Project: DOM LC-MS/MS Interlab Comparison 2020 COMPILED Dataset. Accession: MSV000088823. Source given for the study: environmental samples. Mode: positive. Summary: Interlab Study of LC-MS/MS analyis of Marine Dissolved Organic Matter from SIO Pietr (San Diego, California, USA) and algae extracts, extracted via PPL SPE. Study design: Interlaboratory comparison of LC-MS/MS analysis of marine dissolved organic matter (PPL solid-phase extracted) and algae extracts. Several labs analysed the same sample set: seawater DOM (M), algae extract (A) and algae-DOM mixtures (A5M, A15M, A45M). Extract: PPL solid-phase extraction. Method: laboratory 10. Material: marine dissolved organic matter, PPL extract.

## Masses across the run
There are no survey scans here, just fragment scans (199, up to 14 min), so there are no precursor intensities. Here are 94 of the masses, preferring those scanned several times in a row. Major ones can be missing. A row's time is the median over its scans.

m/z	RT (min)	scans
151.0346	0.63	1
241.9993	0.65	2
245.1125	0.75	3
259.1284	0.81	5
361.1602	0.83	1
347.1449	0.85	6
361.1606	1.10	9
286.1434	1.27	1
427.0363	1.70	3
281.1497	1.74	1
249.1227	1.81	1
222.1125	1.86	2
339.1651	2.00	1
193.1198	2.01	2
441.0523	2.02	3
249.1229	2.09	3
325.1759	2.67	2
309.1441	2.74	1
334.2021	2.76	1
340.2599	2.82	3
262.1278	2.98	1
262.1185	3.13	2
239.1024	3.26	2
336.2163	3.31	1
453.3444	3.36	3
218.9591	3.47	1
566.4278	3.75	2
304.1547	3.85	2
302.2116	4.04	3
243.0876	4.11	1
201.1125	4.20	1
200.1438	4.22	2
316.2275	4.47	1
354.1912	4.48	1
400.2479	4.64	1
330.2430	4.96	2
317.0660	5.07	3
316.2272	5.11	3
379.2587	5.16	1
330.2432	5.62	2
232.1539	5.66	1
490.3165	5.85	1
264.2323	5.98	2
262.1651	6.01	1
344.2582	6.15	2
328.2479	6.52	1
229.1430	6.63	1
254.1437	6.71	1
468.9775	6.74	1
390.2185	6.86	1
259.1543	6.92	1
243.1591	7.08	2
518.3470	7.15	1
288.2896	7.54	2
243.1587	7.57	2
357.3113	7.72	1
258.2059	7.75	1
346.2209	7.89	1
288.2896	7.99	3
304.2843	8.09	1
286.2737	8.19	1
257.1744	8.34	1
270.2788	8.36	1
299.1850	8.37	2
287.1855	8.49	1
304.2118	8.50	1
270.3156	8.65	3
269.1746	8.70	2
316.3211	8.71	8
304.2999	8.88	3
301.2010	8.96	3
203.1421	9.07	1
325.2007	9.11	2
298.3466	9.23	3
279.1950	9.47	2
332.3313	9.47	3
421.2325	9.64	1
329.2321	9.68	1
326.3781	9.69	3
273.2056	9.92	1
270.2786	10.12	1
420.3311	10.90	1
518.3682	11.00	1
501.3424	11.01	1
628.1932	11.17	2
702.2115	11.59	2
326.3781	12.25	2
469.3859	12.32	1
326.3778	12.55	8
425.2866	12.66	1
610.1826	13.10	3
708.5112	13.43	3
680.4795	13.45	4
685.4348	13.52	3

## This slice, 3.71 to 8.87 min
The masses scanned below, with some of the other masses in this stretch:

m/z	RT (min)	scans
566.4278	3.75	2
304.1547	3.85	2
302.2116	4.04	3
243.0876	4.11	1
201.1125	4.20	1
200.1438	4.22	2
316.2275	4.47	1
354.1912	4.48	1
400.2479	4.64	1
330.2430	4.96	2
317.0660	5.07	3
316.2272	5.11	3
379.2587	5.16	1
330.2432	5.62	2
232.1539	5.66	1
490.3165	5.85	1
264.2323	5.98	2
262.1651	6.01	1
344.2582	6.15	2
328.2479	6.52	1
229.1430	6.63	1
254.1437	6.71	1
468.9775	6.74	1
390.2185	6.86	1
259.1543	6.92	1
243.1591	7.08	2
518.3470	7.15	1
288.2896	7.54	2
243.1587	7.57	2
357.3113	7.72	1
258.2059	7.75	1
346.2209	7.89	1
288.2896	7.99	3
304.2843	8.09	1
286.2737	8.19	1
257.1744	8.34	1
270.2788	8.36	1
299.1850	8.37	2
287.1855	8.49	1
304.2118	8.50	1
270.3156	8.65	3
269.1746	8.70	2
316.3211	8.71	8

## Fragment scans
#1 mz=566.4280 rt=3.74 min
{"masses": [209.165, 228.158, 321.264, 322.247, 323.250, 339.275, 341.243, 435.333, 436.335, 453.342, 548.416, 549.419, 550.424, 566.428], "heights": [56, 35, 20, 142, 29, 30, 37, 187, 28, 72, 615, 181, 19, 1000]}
Likely formula C30H55N5O5 ([M+H]+, ion C30H56N5O5+). (p = 0.84).
Possible structures for C30H55N5O5 [M+H]+ (probability): O=C1CCCCCNC(=O)CCCCCNC(=O)CCCCCNC(=O)CCCCCNC(=O)CCCCCN1: 45% | something else: 55%
Peaks: 566.428 C30H56N5O5+ (precursor) | 548.416 C30H54N5O4+ (loss of H2O) | 453.342 C24H45N4O4+ | 435.333 C24H43N4O3+ | 341.243 C18H33N2O4+ | 339.275 C18H35N4O2+ | 209.165 C12H21N2O+

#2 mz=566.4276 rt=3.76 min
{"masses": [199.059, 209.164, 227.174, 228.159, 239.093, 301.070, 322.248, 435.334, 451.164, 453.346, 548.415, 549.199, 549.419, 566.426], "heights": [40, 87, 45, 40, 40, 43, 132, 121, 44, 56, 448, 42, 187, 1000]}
Likely formula C30H55N5O5 ([M+H]+, ion C30H56N5O5+). This scan alone may not settle the call. (p = 0.79).
Possible structures for C30H55N5O5 [M+H]+ (probability): O=C1CCCCCNC(=O)CCCCCNC(=O)CCCCCNC(=O)CCCCCNC(=O)CCCCCN1: 32% | something else: 68%
Peaks: 566.426 C30H56N5O5+ (precursor) | 548.415 C30H54N5O4+ (loss of H2O) | 435.334 C24H43N4O3+ | 322.248 C18H32N3O2+ | 239.093 C13H11N4O+ | 228.159 C12H22NO3+ | 209.164 C12H21N2O+ | 199.059 C9H11O5+

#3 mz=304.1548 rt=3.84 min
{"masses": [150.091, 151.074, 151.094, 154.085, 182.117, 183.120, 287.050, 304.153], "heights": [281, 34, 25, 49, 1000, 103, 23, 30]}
[M+H]+ of C17H21NO4, probably Cocaine, COC(=O)C1C(OC(=O)c2ccccc2)CC2CCC1N2C. (p = 0.79). Likely class: Benzene and substituted derivatives.
Possible structures for C17H21NO4 [M+H]+ (probability): Cocaine, COC(=O)C1C(OC(=O)c2ccccc2)CC2CCC1N2C: 79% | COC(=O)C1(OC(=O)c2ccccc2)CC2CCC(C1)N2C: 4% | something else: 17%
Peaks: 304.153 C17H22NO4+ (precursor) | 182.117 C10H16NO2+ (*C1CC2CCC(C1C(=O)OC)N2C) | 150.091 C9H12NO+

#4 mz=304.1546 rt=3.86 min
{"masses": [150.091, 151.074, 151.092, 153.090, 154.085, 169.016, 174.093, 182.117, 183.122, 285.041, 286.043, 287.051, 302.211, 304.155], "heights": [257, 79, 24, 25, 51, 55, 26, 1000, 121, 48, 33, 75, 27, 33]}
Tentatively Cocaine, COC(=O)C1C(OC(=O)c2ccccc2)CC2CCC1N2C (C17H21NO4, [M+H]+). This scan alone may not settle the call. (p = 0.52).
Possible structures for C17H21NO4 [M+H]+ (probability): Cocaine, COC(=O)C1C(OC(=O)c2ccccc2)CC2CCC1N2C: 52% | CCOC(=O)C1C2CCC(CC1OC(=O)c1ccccc1)N2: 30% | something else: 18%
Peaks: 304.155 C17H22NO4+ (precursor) | 182.117 C10H16NO2+ | 154.085 C8H12NO2+ | 150.091 C9H12NO+

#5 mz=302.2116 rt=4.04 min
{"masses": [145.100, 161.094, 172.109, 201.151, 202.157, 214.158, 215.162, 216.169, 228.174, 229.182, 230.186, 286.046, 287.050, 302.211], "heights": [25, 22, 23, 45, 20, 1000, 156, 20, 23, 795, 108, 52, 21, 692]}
Tentative composition C19H28NO2+. (p = 0.64).
Peaks: 302.211 C19H28NO2+ (precursor) | 229.182 C16H23N+• | 214.158 C15H20N+ (loss of C4H8O2)

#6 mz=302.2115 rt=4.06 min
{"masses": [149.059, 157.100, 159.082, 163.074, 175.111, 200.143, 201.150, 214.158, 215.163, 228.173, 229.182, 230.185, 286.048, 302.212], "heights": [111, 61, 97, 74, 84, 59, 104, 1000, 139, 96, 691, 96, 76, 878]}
Formula candidates: C19H28NO2+ 0.51. Top candidate: [M+H]+ of C19H27NO2. Assuming C19H28NO2+: assigned ions: 214.158 C15H20N+, 200.143 C14H18N+.

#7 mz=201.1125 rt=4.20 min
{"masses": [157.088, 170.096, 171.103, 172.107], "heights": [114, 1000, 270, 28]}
Neutral losses: CH2O to 171.103. Low-mass fragments fit 170.096 C12H12N+.

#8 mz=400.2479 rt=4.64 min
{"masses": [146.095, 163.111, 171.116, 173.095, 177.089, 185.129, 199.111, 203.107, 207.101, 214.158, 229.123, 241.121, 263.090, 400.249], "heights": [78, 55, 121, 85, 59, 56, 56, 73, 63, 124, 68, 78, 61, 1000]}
Tentative composition C24H34NO4+.

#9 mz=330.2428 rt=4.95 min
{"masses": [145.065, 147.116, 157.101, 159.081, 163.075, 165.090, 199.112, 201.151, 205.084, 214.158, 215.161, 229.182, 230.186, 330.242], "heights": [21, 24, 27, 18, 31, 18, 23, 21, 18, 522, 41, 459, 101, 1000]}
Tentative composition C21H32NO2+. This scan alone may not settle the call. (p = 0.81).
Peaks: 330.242 C21H32NO2+ (precursor) | 229.182 C16H23N+• | 214.158 C15H20N+ | 199.112 C14H15O+ | 163.075 C10H11O2+ | 157.101 C12H13+ | 147.116 C11H15+ | 145.065 C10H9O+

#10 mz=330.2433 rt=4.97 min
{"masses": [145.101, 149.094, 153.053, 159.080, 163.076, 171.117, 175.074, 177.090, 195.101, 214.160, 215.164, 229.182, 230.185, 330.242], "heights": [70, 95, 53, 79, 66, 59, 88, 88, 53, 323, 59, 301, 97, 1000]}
Tentative composition C21H32NO2+. (p = 0.83).
Peaks: 330.242 C21H32NO2+ (precursor) | 229.182 C16H23N+• | 214.160 C15H20N+ | 171.117 C13H15+ | 163.076 C10H11O2+ | 159.080 C11H11O+ | 145.101 C11H13+

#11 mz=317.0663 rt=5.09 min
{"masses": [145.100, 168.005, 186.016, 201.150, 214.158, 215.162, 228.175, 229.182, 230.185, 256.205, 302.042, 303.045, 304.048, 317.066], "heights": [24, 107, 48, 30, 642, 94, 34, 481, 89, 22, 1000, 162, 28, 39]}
Composition C16H13O7+; not identified further.

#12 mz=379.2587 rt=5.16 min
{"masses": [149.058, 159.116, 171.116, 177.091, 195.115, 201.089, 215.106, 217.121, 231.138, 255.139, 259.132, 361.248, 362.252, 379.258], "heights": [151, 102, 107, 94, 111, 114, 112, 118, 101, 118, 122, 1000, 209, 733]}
Likely formula C21H34N2O4 ([M+H]+, ion C21H35N2O4+). (p = 0.80).
Possible structures for C21H34N2O4 [M+H]+ (probability): CC1CCC=C2CC3OC(=O)C(CN4CCN(CCO)CC4)C3C(O)C21C: 31% | CC12CCCC3(CO3)C1CC1C(C2)OC(=O)C1CN1CCN(CCO)CC1: 7% | something else: 62%
Peaks: 379.258 C21H35N2O4+ (precursor) | 361.248 C21H33N2O3+ (loss of H2O) | 231.138 C15H19O2+ | 177.091 C11H13O2+ | 171.116 C13H15+ | 159.116 C12H15+

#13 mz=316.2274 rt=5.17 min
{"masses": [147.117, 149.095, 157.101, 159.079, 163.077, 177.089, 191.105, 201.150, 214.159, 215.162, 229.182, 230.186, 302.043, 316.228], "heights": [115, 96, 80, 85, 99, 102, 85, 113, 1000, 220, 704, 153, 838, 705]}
Low-mass fragments fit 157.101 C12H13+, 147.117 C11H15+.

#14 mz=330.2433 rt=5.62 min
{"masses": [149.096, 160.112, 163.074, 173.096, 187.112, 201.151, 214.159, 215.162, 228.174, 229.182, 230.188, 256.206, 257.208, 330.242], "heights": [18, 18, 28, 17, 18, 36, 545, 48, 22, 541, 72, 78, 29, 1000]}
Formula candidates: C21H32NO2+ 0.84. Top candidate: [M+H]+ of C21H31NO2. Assuming C21H32NO2+: fragment formulas: 256.206 C18H26N+, 228.174 C16H22N+, 214.159 C15H20N+.

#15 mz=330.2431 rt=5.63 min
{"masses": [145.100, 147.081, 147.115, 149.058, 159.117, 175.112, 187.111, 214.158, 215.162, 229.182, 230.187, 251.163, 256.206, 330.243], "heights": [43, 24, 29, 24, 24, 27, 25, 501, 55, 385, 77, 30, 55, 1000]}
Formula candidates: C21H32NO2+ 0.76. Top candidate: [M+H]+ of C21H31NO2. Assuming C21H32NO2+: fragments: 256.206 C18H26N+, 214.158 C15H20N+, 187.111 C13H15O+, 175.112 C12H15O+, 159.117 C12H15+, 147.081 C10H11O+.

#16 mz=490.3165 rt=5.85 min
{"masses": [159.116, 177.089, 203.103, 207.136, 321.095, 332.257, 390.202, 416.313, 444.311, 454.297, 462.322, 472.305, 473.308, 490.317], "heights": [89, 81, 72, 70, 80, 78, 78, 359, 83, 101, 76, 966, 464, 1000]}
Tentative composition C28H44NO6+. (p = 0.85).
Peaks: 490.317 C28H44NO6+ (precursor) | 472.305 C28H42NO5+ (loss of H2O) | 462.322 C27H44NO5+ (loss of CO) | 454.297 C28H40NO4+ (loss of 2 H2O) | 444.311 C27H42NO4+ (loss of CH2O2) | 159.116 C12H15+

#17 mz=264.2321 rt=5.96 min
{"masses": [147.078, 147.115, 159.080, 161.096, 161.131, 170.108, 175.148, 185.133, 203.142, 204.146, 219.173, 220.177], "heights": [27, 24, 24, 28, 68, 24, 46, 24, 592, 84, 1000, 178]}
Composition C17H30NO+; not identified further. This scan alone may not settle the call.

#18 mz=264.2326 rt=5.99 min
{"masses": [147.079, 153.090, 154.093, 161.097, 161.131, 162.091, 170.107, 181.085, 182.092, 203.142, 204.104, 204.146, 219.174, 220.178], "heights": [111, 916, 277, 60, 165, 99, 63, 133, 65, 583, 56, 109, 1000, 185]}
Composition C17H30NO+; not identified further. Some main peaks are unassigned, so the spectrum may be mixed.

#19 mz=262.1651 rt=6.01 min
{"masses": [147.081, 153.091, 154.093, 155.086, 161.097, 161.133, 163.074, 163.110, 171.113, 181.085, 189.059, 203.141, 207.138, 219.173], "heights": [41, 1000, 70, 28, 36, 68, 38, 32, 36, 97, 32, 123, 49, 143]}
Formula candidates: C12H24NO5+ 0.29.

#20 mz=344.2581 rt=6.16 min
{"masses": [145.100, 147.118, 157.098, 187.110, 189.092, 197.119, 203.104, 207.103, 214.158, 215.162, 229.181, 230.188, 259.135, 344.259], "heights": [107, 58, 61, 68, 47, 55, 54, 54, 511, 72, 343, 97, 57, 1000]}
Tentative composition C22H34NO2+.

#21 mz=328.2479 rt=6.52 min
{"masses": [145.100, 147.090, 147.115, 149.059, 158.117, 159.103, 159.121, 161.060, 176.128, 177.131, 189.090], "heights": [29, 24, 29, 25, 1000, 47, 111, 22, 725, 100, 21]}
Likely CC(C)CC1NC(=O)CCCCCCCC(C)OC(=O)CC1O or a close isomer (C18H33NO4, [M+H]+). (p = 0.73).
Possible structures for C18H33NO4 [M+H]+ (probability): CC(C)CC1NC(=O)CCCCCCCC(C)OC(=O)CC1O: 30% | something else: 70%
Peaks: 176.128 C8H18NO3+ | 158.117 C8H16NO2+

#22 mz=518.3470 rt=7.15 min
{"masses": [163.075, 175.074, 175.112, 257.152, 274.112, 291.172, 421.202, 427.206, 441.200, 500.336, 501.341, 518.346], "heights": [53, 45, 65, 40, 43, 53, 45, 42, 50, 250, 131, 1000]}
Tentative composition C30H48NO6+.

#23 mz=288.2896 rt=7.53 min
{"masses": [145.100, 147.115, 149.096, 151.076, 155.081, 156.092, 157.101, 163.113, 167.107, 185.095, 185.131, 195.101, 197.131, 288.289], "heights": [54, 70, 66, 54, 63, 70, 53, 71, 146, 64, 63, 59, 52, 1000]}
Composition C17H38NO2+; not identified further. This scan alone may not settle the call.

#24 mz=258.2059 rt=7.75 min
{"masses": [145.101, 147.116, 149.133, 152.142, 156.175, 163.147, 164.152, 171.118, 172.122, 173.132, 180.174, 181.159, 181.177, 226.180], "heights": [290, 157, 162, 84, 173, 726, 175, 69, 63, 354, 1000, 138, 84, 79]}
Likely formula C14H27NO3 ([M+H]+, ion C14H28NO3+). (p = 0.77).
Peaks: 226.180 C13H24NO2+ (loss of CH4O) | 181.159 C12H21O+ (loss of C2H7NO2) | 180.174 C12H22N+ (loss of C2H6O3) | 173.132 C13H17+ | 163.147 C12H19+ | 156.175 C10H22N+ | 149.133 C11H17+ | 147.116 C11H15+ | 145.101 C11H13+

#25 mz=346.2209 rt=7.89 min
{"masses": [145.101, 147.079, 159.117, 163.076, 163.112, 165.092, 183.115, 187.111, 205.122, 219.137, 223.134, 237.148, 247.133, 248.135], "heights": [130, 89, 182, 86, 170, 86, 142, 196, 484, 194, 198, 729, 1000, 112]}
Formula candidates: C17H32NO6+ 0.11. Low-mass fragments fit 163.112 C11H15O+, 159.117 C12H15+.

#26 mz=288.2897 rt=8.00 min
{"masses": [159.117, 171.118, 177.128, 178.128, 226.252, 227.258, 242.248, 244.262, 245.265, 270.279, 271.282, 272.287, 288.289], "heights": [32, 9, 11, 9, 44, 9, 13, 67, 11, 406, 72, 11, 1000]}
Formula candidates: C17H38NO2+ 0.84. Top candidate: [M+H]+ of C17H37NO2. Neutral losses: H2O to 270.279.

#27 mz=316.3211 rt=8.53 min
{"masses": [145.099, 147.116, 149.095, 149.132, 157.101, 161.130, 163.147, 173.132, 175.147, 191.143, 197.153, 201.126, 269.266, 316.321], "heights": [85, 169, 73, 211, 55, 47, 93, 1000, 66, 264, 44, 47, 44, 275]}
Tentative composition C19H42NO2+. This scan alone may not settle the call.

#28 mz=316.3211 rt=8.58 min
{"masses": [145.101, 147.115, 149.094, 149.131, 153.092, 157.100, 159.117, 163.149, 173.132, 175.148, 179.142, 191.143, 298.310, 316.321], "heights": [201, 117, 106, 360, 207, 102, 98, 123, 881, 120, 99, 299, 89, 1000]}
Tentative composition C19H42NO2+.

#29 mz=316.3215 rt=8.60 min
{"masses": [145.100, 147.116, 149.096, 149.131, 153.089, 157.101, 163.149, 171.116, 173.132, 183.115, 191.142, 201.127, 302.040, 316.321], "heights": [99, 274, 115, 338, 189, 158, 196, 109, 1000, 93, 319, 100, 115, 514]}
Tentative composition C19H42NO2+. This scan alone may not settle the call.

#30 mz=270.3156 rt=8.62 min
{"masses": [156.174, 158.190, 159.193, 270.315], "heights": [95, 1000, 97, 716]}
[M]+ of C18H40N, probably Dimethyldioctylammonium, CCCCCCCC[N+](C)(C)CCCCCCCC. (p = 0.83). Likely class: Organonitrogen compounds.
Possible structures for C18H40N [M]+ (probability): Dimethyldioctylammonium, CCCCCCCC[N+](C)(C)CCCCCCCC: 83% | something else: 17%
Peaks: 270.315 C18H40N+ (precursor) | 158.190 C10H24N+

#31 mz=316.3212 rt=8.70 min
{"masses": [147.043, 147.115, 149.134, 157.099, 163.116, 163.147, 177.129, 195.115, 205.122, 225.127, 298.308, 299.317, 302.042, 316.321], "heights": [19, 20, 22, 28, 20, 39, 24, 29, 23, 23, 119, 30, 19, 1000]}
Tentative composition C19H42NO2+.

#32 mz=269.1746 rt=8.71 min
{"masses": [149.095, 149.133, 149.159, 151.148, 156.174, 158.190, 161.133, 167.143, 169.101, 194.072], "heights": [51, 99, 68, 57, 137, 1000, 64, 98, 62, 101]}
Low-mass fragments fit 167.143 C11H19O+, 161.133 C12H17+, 151.148 C11H19+, 149.133 C11H17+.

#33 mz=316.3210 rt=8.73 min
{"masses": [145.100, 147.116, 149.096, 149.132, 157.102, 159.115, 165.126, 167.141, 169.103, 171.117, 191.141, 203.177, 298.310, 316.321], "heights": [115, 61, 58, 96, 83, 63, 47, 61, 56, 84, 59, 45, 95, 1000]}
Likely formula C19H41NO2 ([M+H]+, ion C19H42NO2+).

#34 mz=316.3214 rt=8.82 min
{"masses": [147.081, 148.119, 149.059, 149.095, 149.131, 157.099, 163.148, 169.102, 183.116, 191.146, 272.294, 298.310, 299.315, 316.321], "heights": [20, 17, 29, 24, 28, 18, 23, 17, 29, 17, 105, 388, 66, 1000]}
Tentative composition C19H42NO2+. (p = 0.85).
Peaks: 316.321 C19H42NO2+ (precursor) | 298.310 C19H40NO+ (loss of H2O) | 272.294 C17H38NO+ (loss of C2H4O) | 163.148 C12H19+

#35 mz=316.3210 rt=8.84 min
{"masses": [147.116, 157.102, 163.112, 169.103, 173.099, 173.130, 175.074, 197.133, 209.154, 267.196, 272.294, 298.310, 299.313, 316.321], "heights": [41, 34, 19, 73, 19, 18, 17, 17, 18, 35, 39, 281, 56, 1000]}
Likely formula C19H41NO2 ([M+H]+, ion C19H42NO2+). (p = 0.75).
Peaks: 316.321 C19H42NO2+ (precursor) | 298.310 C19H40NO+ (loss of H2O) | 272.294 C17H38NO+ (loss of C2H4O)

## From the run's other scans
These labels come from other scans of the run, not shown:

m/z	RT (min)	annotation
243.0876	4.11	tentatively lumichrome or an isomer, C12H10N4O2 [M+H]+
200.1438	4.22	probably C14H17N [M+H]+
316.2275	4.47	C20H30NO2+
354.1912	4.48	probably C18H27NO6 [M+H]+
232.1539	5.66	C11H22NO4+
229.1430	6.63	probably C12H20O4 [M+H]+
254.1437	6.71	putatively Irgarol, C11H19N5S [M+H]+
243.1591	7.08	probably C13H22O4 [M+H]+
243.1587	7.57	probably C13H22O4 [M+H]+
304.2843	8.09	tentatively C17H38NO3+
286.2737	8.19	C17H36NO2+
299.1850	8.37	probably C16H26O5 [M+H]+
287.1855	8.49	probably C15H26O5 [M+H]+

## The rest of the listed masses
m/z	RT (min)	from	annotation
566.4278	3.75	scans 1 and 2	probably C30H55N5O5 [M+H]+
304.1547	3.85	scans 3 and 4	likely Cocaine, C17H21NO4 [M+H]+
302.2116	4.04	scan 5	tentatively C19H28NO2+
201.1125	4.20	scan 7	unknown
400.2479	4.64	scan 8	tentatively C24H34NO4+
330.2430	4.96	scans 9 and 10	tentatively C21H32NO2+
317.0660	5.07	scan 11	probably C16H13O7+
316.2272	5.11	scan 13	unknown
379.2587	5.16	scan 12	probably C21H34N2O4 [M+H]+
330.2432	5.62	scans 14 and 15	unknown
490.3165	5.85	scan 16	tentatively C28H44NO6+
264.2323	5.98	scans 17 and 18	probably C17H30NO+
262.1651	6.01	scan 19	unknown
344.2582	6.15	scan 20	tentatively C22H34NO2+
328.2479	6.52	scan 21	likely CC(C)CC1NC(=O)CCCCCCCC(C)OC(=O)CC1O or an isomer, C18H33NO4 [M+H]+
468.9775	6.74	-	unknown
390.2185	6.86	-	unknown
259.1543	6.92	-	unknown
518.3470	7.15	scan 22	tentatively C30H48NO6+
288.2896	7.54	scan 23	probably C17H38NO2+
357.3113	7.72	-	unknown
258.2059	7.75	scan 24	probably C14H27NO3 [M+H]+
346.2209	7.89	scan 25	unknown
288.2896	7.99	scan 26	unknown
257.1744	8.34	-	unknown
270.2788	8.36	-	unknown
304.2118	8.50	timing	probably [M+NH4]+ of the molecule that gives 287.1855 (C15H26O5)
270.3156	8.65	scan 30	likely Dimethyldioctylammonium, C18H40N [M]+, usually a lab contaminant
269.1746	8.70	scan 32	unknown
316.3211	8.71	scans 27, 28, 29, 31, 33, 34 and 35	probably C19H41NO2 [M+H]+

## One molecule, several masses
- At 8.49 min, 2 masses probably come from one molecule, C15H26O5: 287.1855 [M+H]+ and 304.2118 [M+NH4]+.